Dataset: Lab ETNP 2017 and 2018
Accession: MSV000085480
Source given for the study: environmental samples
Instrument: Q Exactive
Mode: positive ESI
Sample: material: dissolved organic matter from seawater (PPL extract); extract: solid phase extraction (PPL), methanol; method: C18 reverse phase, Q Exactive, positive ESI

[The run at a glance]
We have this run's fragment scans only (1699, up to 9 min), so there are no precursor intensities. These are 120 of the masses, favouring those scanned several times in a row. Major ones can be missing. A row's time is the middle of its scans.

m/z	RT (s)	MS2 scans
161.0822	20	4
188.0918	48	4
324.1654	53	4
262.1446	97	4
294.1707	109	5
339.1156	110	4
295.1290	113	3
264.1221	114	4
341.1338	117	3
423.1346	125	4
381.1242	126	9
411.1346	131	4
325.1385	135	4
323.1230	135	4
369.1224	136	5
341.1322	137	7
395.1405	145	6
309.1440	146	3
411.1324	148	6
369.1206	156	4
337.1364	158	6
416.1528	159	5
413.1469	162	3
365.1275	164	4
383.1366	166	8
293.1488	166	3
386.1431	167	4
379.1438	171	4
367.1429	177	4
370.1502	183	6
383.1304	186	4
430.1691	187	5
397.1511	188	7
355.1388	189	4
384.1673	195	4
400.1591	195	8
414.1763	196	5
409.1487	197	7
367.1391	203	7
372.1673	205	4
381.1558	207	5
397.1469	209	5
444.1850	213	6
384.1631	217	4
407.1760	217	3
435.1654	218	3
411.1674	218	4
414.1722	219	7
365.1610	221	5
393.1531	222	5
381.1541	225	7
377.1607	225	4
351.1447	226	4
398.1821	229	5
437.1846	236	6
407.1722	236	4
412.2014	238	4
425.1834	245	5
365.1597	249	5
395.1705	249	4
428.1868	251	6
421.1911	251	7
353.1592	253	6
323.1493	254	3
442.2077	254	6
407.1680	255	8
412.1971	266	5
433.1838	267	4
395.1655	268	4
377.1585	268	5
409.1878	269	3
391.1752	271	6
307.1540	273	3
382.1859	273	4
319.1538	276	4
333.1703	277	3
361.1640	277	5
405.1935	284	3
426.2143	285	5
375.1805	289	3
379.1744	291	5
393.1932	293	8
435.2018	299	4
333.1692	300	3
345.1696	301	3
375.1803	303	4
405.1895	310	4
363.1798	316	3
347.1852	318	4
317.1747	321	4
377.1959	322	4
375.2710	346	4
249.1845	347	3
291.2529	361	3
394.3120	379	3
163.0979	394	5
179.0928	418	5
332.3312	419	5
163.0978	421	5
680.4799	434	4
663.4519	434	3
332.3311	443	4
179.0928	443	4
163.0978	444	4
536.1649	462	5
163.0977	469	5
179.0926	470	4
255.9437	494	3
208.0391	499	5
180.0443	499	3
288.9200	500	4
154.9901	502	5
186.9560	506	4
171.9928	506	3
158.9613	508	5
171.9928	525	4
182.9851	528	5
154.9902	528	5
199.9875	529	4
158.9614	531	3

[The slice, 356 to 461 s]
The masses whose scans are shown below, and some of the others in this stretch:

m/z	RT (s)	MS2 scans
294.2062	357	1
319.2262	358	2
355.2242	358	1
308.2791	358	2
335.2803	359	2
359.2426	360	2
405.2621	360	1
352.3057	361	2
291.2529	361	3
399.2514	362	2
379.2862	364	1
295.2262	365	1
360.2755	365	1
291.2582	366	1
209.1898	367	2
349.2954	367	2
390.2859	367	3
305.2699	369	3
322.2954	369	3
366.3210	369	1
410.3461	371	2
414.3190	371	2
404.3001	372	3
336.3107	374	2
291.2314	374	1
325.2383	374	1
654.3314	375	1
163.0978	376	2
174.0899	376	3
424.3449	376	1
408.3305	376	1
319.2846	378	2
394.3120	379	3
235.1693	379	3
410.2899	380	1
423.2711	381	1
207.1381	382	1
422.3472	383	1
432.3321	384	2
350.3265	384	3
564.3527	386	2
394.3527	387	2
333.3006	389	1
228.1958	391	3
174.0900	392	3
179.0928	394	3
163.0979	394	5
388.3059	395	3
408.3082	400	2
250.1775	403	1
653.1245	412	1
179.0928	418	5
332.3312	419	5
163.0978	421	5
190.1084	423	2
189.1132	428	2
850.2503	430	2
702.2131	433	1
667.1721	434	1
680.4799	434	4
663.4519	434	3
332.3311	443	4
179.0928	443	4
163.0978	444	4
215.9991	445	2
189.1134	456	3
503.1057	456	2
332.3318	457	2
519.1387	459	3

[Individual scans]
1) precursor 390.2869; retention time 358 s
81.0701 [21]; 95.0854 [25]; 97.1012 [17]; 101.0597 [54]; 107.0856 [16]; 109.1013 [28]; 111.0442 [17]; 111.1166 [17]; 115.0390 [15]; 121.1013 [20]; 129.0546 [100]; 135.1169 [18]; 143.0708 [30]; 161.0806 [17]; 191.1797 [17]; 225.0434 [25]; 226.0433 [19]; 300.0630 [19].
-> By mass alone: 143.0708 C7H11O3+, 135.1169 C10H15+, 121.1013 C9H13+, 115.0390 C5H7O3+, 111.1166 C8H15+, 111.0442 C6H7O2+, 109.1013 C8H13+, 107.0856 C8H11+, 97.1012 C7H13+, 95.0854 C7H11+, 81.0701 C6H9+.

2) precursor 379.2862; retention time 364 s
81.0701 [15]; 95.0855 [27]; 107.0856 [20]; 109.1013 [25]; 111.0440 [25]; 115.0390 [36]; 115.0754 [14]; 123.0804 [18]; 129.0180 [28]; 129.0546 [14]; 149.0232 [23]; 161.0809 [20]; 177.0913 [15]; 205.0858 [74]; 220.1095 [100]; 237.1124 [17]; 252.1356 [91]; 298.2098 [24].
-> By mass alone: 115.0754 C6H11O2+, 115.0390 C5H7O3+, 109.1013 C8H13+, 107.0856 C8H11+, 95.0855 C7H11+, 81.0701 C6H9+. Ranked ion formulas (unconfirmed): C23H39O4+ 0.31.

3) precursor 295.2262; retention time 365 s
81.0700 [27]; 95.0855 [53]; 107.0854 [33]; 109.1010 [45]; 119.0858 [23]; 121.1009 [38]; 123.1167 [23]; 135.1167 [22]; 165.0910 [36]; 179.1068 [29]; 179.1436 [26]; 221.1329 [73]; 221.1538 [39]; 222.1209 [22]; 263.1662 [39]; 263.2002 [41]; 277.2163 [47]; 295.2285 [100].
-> Likely formula C18H30O3 ([M+H]+, ion C18H31O3+). Estimated probability 0.76.
Peak formulas, by exact mass:
295.2285 precursor
277.2163 C18H29O2+
263.2002 C17H27O2+
221.1538 C14H21O2+
179.1436 C12H19O+
179.1068 C11H15O2+
165.0910 C10H13O2+
135.1167 C10H15+
123.1167 C9H15+
121.1009 C9H13+
119.0858 C9H11+
109.1010 C8H13+
107.0854 C8H11+
95.0855 C7H11+
81.0700 C6H9+

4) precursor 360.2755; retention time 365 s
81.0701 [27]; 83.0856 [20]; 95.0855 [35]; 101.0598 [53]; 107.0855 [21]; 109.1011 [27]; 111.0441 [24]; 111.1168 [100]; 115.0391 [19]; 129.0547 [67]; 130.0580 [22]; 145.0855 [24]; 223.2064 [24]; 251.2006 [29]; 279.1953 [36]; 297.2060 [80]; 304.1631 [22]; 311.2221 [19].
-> Ion formula probably C19H38NO5+. This scan alone may not settle the call. Estimated probability 0.70.
Peak formulas, by exact mass:
311.2221 C18H31O4+
297.2060 C17H29O4+
279.1953 C17H27O3+
251.2006 C16H27O2+
223.2064 C15H27O+
145.0855 C7H13O3+
129.0547 C6H9O3+
115.0391 C5H7O3+
111.1168 C8H15+
111.0441 C6H7O2+
109.1011 C8H13+
107.0855 C8H11+
101.0598 C5H9O2+
95.0855 C7H11+
83.0856 C6H11+
81.0701 C6H9+

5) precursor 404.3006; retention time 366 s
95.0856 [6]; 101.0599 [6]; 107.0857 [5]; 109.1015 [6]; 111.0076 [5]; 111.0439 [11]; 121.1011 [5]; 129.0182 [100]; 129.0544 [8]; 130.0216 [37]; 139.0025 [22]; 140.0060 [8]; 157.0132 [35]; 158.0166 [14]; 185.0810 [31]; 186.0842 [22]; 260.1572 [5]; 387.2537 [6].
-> Likely formula C21H38O6 ([M+NH4]+, ion C21H42NO6+). This scan alone may not settle the call. Estimated probability 0.90.
Peak formulas, by exact mass:
185.0810 C9H13O4+
157.0132 C6H5O5+
129.0544 C6H9O3+
129.0182 C5H5O4+
121.1011 C9H13+
111.0439 C6H7O2+
111.0076 C5H3O3+
109.1015 C8H13+
107.0857 C8H11+
101.0599 C5H9O2+
95.0856 C7H11+

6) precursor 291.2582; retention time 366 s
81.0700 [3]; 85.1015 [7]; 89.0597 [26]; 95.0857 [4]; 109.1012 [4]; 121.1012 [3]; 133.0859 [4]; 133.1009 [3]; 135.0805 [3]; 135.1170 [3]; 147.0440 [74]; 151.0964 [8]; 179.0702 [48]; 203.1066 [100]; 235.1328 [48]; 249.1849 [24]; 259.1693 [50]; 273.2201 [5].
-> By mass alone: 89.0597 C4H9O2+, 85.1015 C6H13+.

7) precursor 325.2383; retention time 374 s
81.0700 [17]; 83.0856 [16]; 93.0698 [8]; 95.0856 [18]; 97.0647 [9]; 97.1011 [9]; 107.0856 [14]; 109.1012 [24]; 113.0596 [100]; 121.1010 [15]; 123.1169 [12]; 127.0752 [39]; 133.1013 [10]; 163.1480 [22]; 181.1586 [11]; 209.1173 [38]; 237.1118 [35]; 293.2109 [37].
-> Ion formula probably C19H33O4+. This ion alone may not settle the call. Estimated probability 0.56.
Peak formulas, by exact mass:
293.2109 C18H29O3+
209.1173 C12H17O3+
181.1586 C12H21O+
163.1480 C12H19+
133.1013 C10H13+
127.0752 C7H11O2+
123.1169 C9H15+
121.1010 C9H13+
113.0596 C6H9O2+
109.1012 C8H13+
107.0856 C8H11+
97.1011 C7H13+
97.0647 C6H9O+
95.0856 C7H11+
93.0698 C7H9+
83.0856 C6H11+
81.0700 C6H9+

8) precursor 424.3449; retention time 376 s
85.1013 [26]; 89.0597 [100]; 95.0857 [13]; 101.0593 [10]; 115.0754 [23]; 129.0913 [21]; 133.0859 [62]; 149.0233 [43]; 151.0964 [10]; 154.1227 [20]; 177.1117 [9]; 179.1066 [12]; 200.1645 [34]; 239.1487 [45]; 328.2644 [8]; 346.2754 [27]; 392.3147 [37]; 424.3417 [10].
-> By mass alone: 154.1227 C9H16NO+, 129.0913 C7H13O2+, 95.0857 C7H11+, 89.0597 C4H9O2+, 85.1013 C6H13+.

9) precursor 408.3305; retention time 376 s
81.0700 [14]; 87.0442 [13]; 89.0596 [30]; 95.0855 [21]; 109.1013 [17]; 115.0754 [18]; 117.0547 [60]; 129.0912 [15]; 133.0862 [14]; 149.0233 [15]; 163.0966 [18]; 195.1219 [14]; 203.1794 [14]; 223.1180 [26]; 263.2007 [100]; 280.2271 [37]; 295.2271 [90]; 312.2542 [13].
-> By mass alone: 133.0862 C6H13O3+, 129.0912 C7H13O2+, 117.0547 C5H9O3+, 109.1013 C8H13+, 95.0855 C7H11+, 89.0596 C4H9O2+, 87.0442 C4H7O2+, 81.0700 C6H9+. Ranked ion formulas (unconfirmed): C21H46NO6+ 0.21.

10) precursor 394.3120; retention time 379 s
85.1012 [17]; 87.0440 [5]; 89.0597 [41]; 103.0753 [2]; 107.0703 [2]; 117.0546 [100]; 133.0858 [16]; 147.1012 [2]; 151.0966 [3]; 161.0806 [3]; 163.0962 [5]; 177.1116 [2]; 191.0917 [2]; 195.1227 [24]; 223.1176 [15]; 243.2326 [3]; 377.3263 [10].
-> By mass alone: 117.0546 C5H9O3+, 89.0597 C4H9O2+, 85.1012 C6H13+.

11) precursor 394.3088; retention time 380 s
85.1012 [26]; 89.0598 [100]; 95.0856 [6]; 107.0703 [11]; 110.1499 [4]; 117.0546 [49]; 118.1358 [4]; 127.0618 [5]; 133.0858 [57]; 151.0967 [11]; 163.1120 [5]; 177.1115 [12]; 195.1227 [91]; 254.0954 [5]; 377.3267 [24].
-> By mass alone: 163.1120 C11H15O+, 117.0546 C5H9O3+, 107.0703 C4H11O3+, 95.0856 C7H11+, 89.0598 C4H9O2+, 85.1012 C6H13+.

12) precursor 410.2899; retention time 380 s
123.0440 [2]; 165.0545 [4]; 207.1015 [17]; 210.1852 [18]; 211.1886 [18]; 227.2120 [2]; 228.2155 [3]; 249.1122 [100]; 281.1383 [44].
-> Ranked ion formulas (unconfirmed): C23H40NO5+ 0.16.

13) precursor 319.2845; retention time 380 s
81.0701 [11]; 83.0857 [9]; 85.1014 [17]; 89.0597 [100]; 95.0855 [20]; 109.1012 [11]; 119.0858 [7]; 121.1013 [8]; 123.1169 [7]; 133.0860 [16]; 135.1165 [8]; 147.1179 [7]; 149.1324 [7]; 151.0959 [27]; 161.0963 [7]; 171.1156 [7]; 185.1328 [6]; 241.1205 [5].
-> Likely Triethylene Glycol Monododecyl Ether, CCCCCCCCCCCCOCCOCCOCCO or a close isomer (C18H38O4, [M+H]+). Estimated probability 0.76. Likely class: Organooxygen compounds.
Peak formulas, by exact mass:
151.0959 C6H15O4+
149.1324 C11H17+
135.1165 C10H15+
123.1169 C9H15+
121.1013 C9H13+
119.0858 C9H11+
109.1012 C8H13+
95.0855 C7H11+
85.1014 C6H13+
83.0857 C6H11+
81.0701 C6H9+

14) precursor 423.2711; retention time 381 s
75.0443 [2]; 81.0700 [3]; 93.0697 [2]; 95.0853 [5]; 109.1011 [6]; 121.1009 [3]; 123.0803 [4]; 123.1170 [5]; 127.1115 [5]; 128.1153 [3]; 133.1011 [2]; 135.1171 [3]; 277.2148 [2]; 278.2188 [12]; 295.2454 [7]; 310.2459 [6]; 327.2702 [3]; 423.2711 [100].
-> Ion formula probably C22H40NaO6+. Estimated probability 0.61.
Peak formulas, by exact mass:
423.2711 precursor
277.2148 C16H30NaO2+
135.1171 C10H15+
133.1011 C10H13+
127.1115 C8H15O+
123.1170 C9H15+
123.0803 C8H11O+
121.1009 C9H13+
109.1011 C8H13+
95.0853 C7H11+
93.0697 C7H9+
81.0700 C6H9+
75.0443 C3H7O2+

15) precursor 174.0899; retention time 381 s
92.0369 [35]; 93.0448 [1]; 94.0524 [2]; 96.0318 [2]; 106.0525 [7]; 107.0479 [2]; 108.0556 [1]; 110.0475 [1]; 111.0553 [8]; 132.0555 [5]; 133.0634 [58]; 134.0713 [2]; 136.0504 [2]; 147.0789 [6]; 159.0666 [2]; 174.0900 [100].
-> Neutral losses: HCN to 147.0789. By mass alone: 132.0555 C7H6N3+.

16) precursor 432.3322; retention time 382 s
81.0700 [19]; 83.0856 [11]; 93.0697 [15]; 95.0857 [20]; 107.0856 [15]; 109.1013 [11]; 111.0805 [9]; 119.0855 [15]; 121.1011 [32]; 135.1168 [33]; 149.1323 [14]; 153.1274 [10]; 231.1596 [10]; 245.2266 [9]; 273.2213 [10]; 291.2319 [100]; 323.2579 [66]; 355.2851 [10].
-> Likely formula C23H42O6 ([M+NH4]+, ion C23H46NO6+). Estimated probability 0.98.
Peak formulas, by exact mass:
355.2851 C21H39O4+
323.2579 C20H35O3+
231.1596 C12H23O4+
153.1274 C10H17O+
149.1323 C11H17+
135.1168 C10H15+
121.1011 C9H13+
119.0855 C9H11+
111.0805 C7H11O+
109.1013 C8H13+
107.0856 C8H11+
95.0857 C7H11+
93.0697 C7H9+
83.0856 C6H11+
81.0700 C6H9+

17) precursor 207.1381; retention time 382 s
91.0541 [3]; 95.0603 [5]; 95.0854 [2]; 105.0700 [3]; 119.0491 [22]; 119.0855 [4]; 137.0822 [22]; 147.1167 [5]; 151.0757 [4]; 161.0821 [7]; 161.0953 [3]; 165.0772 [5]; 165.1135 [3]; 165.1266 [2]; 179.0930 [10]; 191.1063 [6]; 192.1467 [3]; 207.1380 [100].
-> Likely formula C13H18O2 ([M+H]+, ion C13H19O2+). Estimated probability 0.77.
Peak formulas, by exact mass:
207.1380 precursor
191.1063 C12H15O2+
165.1266 C11H17O+
161.0953 C11H13O+
151.0757 C9H11O2+
147.1167 C11H15+
119.0855 C9H11+
119.0491 C8H7O+
105.0700 C8H9+
95.0854 C7H11+
91.0541 C7H7+

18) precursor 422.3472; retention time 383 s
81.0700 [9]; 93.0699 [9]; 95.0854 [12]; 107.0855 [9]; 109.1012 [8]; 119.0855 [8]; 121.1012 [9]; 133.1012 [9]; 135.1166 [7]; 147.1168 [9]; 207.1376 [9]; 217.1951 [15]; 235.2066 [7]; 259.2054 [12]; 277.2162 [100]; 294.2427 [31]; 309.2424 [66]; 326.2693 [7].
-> By mass alone: 147.1168 C11H15+, 135.1166 C10H15+, 133.1012 C10H13+, 121.1012 C9H13+, 119.0855 C9H11+, 109.1012 C8H13+, 107.0855 C8H11+, 95.0854 C7H11+, 93.0699 C7H9+, 81.0700 C6H9+. Ranked ion formulas (unconfirmed): C22H48NO6+ 0.10.

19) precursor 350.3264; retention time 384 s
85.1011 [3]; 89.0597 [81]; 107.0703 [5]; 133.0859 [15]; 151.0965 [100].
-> [M+NH4]+ of C19H40O4; a weak lead is 2-[2-(2-tridecoxyethoxy)ethoxy]ethanol, CCCCCCCCCCCCCOCCOCCOCCO or something close to it. Estimated probability 0.50. Likely class: Organooxygen compounds.
Peak formulas, by exact mass:
151.0965 C6H15O4+
107.0703 C4H11O3+

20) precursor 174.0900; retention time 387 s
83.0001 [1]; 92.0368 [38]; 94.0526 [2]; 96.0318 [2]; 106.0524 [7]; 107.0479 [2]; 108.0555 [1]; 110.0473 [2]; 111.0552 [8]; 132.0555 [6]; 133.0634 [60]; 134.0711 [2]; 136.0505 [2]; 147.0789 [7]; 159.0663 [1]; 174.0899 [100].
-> Neutral losses: HCN to 147.0789. By mass alone: 132.0555 C7H6N3+.

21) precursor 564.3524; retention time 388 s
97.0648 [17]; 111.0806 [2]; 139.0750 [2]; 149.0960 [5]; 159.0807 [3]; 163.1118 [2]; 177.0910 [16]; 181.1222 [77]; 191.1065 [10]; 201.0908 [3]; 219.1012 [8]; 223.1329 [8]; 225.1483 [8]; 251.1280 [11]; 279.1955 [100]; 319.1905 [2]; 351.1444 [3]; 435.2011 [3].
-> Likely formula C31H46O8 ([M+NH4]+, ion C31H50NO8+). Estimated probability 0.72.
Peak formulas, by exact mass:
279.1955 C17H27O3+
251.1280 C14H19O4+
225.1483 C13H21O3+
223.1329 C13H19O3+
219.1012 C13H15O3+
191.1065 C12H15O2+
181.1222 C11H17O2+
177.0910 C11H13O2+
149.0960 C10H13O+
97.0648 C6H9O+

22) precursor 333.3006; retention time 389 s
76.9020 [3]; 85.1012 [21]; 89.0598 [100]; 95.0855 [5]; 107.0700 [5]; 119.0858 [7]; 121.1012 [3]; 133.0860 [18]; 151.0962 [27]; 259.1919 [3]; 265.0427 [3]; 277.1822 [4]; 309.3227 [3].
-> Elutes with scan 19, and together they fit one molecule, C19H40O4, as [M+NH4]+ there and [M+H]+ here. [M+H]+ of C19H40O4; a weak lead is 2-[2-(2-tridecoxyethoxy)ethoxy]ethanol, CCCCCCCCCCCCCOCCOCCOCCO or something close to it. Estimated probability 0.60.
Peak formulas, by exact mass:
151.0962 C6H15O4+
119.0858 C9H11+
107.0700 C4H11O3+
95.0855 C7H11+
85.1012 C6H13+

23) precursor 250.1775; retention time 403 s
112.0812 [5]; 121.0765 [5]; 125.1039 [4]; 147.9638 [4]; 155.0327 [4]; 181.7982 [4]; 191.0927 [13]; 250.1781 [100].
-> The ion is C13H25NNaO2+. This ion alone may not settle the call.

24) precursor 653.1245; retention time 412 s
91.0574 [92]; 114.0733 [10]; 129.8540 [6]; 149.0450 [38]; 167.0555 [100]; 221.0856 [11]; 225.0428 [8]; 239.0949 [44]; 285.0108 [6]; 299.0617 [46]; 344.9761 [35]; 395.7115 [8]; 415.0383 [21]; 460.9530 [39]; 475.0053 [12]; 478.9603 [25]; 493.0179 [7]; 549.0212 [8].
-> Reads as siloxane background ion. Estimated probability 0.95.

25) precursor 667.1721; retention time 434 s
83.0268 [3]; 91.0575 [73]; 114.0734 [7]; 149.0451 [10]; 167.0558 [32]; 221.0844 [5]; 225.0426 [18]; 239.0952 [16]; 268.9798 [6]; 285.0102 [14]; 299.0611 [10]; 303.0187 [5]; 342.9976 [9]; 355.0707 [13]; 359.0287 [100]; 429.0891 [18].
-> Reads as siloxane background ion. Estimated probability 0.95.

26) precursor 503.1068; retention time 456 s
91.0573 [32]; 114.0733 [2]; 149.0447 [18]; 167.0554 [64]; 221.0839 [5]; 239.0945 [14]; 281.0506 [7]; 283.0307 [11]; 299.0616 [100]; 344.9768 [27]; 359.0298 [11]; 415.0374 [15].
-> Reads as siloxane background ion. Estimated probability 0.95.

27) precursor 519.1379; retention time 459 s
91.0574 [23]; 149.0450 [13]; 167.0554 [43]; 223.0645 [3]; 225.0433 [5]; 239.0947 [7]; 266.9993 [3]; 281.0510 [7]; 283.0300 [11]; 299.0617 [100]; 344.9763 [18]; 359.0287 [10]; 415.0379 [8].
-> Reads as siloxane background ion. Estimated probability 0.95.

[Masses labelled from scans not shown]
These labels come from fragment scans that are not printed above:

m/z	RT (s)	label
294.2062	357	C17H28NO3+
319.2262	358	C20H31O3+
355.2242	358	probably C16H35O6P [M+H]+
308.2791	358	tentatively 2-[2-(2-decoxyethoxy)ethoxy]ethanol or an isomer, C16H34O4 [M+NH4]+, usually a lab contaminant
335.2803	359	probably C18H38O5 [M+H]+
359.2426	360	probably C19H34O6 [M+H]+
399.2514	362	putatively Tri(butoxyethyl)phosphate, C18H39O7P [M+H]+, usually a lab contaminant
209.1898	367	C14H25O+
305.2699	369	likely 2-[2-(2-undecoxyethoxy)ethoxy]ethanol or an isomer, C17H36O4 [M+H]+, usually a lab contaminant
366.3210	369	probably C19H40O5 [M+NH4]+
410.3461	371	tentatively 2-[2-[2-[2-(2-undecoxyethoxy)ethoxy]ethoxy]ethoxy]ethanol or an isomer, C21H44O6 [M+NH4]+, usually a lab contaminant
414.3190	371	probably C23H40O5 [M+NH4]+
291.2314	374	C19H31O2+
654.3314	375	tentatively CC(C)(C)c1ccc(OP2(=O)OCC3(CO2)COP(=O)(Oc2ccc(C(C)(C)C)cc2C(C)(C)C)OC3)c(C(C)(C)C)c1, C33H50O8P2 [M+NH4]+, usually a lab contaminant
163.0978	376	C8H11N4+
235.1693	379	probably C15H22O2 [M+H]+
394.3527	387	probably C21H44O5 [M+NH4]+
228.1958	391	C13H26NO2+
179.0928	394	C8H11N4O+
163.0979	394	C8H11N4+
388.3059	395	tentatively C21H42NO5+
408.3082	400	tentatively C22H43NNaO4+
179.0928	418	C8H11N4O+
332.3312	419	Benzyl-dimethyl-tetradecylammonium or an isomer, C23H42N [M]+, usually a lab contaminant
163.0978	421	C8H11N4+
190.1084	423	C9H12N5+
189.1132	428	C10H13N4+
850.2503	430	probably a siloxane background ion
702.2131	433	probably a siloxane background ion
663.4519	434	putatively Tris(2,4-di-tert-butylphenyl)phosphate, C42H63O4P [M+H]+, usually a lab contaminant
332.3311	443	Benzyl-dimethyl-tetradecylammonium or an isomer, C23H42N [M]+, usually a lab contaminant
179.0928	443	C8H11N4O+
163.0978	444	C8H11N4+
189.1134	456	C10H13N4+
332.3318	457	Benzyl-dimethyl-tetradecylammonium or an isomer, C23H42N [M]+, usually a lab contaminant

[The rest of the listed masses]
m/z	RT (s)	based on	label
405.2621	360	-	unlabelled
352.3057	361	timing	probably [M+NH4]+ of the molecule that gives 335.2803 (C18H38O5)
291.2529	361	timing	probably [M+H]+ of the molecule that gives 308.2791 (tentatively 2-[2-(2-decoxyethoxy)ethoxy]ethanol or an isomer), usually a lab contaminant
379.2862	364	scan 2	unlabelled
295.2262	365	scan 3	probably C18H30O3 [M+H]+
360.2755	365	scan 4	tentatively C19H38NO5+
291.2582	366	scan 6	unlabelled
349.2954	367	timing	probably [M+H]+ of the molecule that gives 366.3210 (C19H40O5)
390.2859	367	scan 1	unlabelled
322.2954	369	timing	probably [M+NH4]+ of the molecule that gives 305.2699 (likely 2-[2-(2-undecoxyethoxy)ethoxy]ethanol or an isomer), usually a lab contaminant
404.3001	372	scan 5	probably C21H38O6 [M+NH4]+
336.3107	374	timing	probably [M+NH4]+ of the molecule that gives 319.2846 (likely Triethylene Glycol Monododecyl Ether or an isomer), usually a lab contaminant
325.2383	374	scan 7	tentatively C19H33O4+
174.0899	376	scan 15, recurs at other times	unlabelled (perhaps background, or a peak's tail)
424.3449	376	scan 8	unlabelled
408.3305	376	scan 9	unlabelled
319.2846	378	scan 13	likely Triethylene Glycol Monododecyl Ether or an isomer, C18H38O4 [M+H]+, usually a lab contaminant
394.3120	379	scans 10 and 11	unlabelled
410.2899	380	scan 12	unlabelled
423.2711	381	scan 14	tentatively C22H40NaO6+
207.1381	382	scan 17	probably C13H18O2 [M+H]+
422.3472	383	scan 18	unlabelled
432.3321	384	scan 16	probably C23H42O6 [M+NH4]+
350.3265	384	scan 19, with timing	probably [M+NH4]+ of the molecule that gives 333.3006 (tentatively 2-[2-(2-tridecoxyethoxy)ethoxy]ethanol or an isomer), usually a lab contaminant
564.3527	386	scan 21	probably C31H46O8 [M+NH4]+
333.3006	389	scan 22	tentatively 2-[2-(2-tridecoxyethoxy)ethoxy]ethanol or an isomer, C19H40O4 [M+H]+, usually a lab contaminant
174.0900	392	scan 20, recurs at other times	unlabelled (perhaps background, or a peak's tail)
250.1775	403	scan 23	probably C13H25NNaO2+
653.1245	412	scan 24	probably a siloxane background ion
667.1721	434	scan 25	probably a siloxane background ion
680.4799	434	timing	probably [M+NH4]+ of the molecule that gives 663.4519 (putatively Tris(2,4-di-tert-butylphenyl)phosphate), usually a lab contaminant
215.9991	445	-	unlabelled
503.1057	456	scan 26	probably a siloxane background ion
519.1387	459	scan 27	probably a siloxane background ion

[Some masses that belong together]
- At 358 s, 2 masses probably come from one molecule, tentatively 2-[2-(2-decoxyethoxy)ethoxy]ethanol or an isomer (C16H34O4), usually a lab contaminant: 308.2791 [M+NH4]+ and 291.2529 [M+H]+.
- At 359 s, 2 masses probably come from one molecule, C18H38O5: 335.2803 [M+H]+ and 352.3057 [M+NH4]+.
- At 369 s, 2 masses probably come from one molecule, likely 2-[2-(2-undecoxyethoxy)ethoxy]ethanol or an isomer (C17H36O4), usually a lab contaminant: 305.2699 [M+H]+ and 322.2954 [M+NH4]+.
- At 369 s, 2 masses probably come from one molecule, C19H40O5: 366.3210 [M+NH4]+ and 349.2954 [M+H]+.
- At 378 s, 2 masses probably come from one molecule, likely Triethylene Glycol Monododecyl Ether or an isomer (C18H38O4), usually a lab contaminant: 319.2846 [M+H]+ and 336.3107 [M+NH4]+.
- At 389 s, 2 masses probably come from one molecule, tentatively 2-[2-(2-tridecoxyethoxy)ethoxy]ethanol or an isomer (C19H40O4), usually a lab contaminant: 333.3006 [M+H]+ and 350.3265 [M+NH4]+.
- At 434 s, 2 masses probably come from one molecule, putatively Tris(2,4-di-tert-butylphenyl)phosphate (C42H63O4P), usually a lab contaminant: 663.4519 [M+H]+ and 680.4799 [M+NH4]+.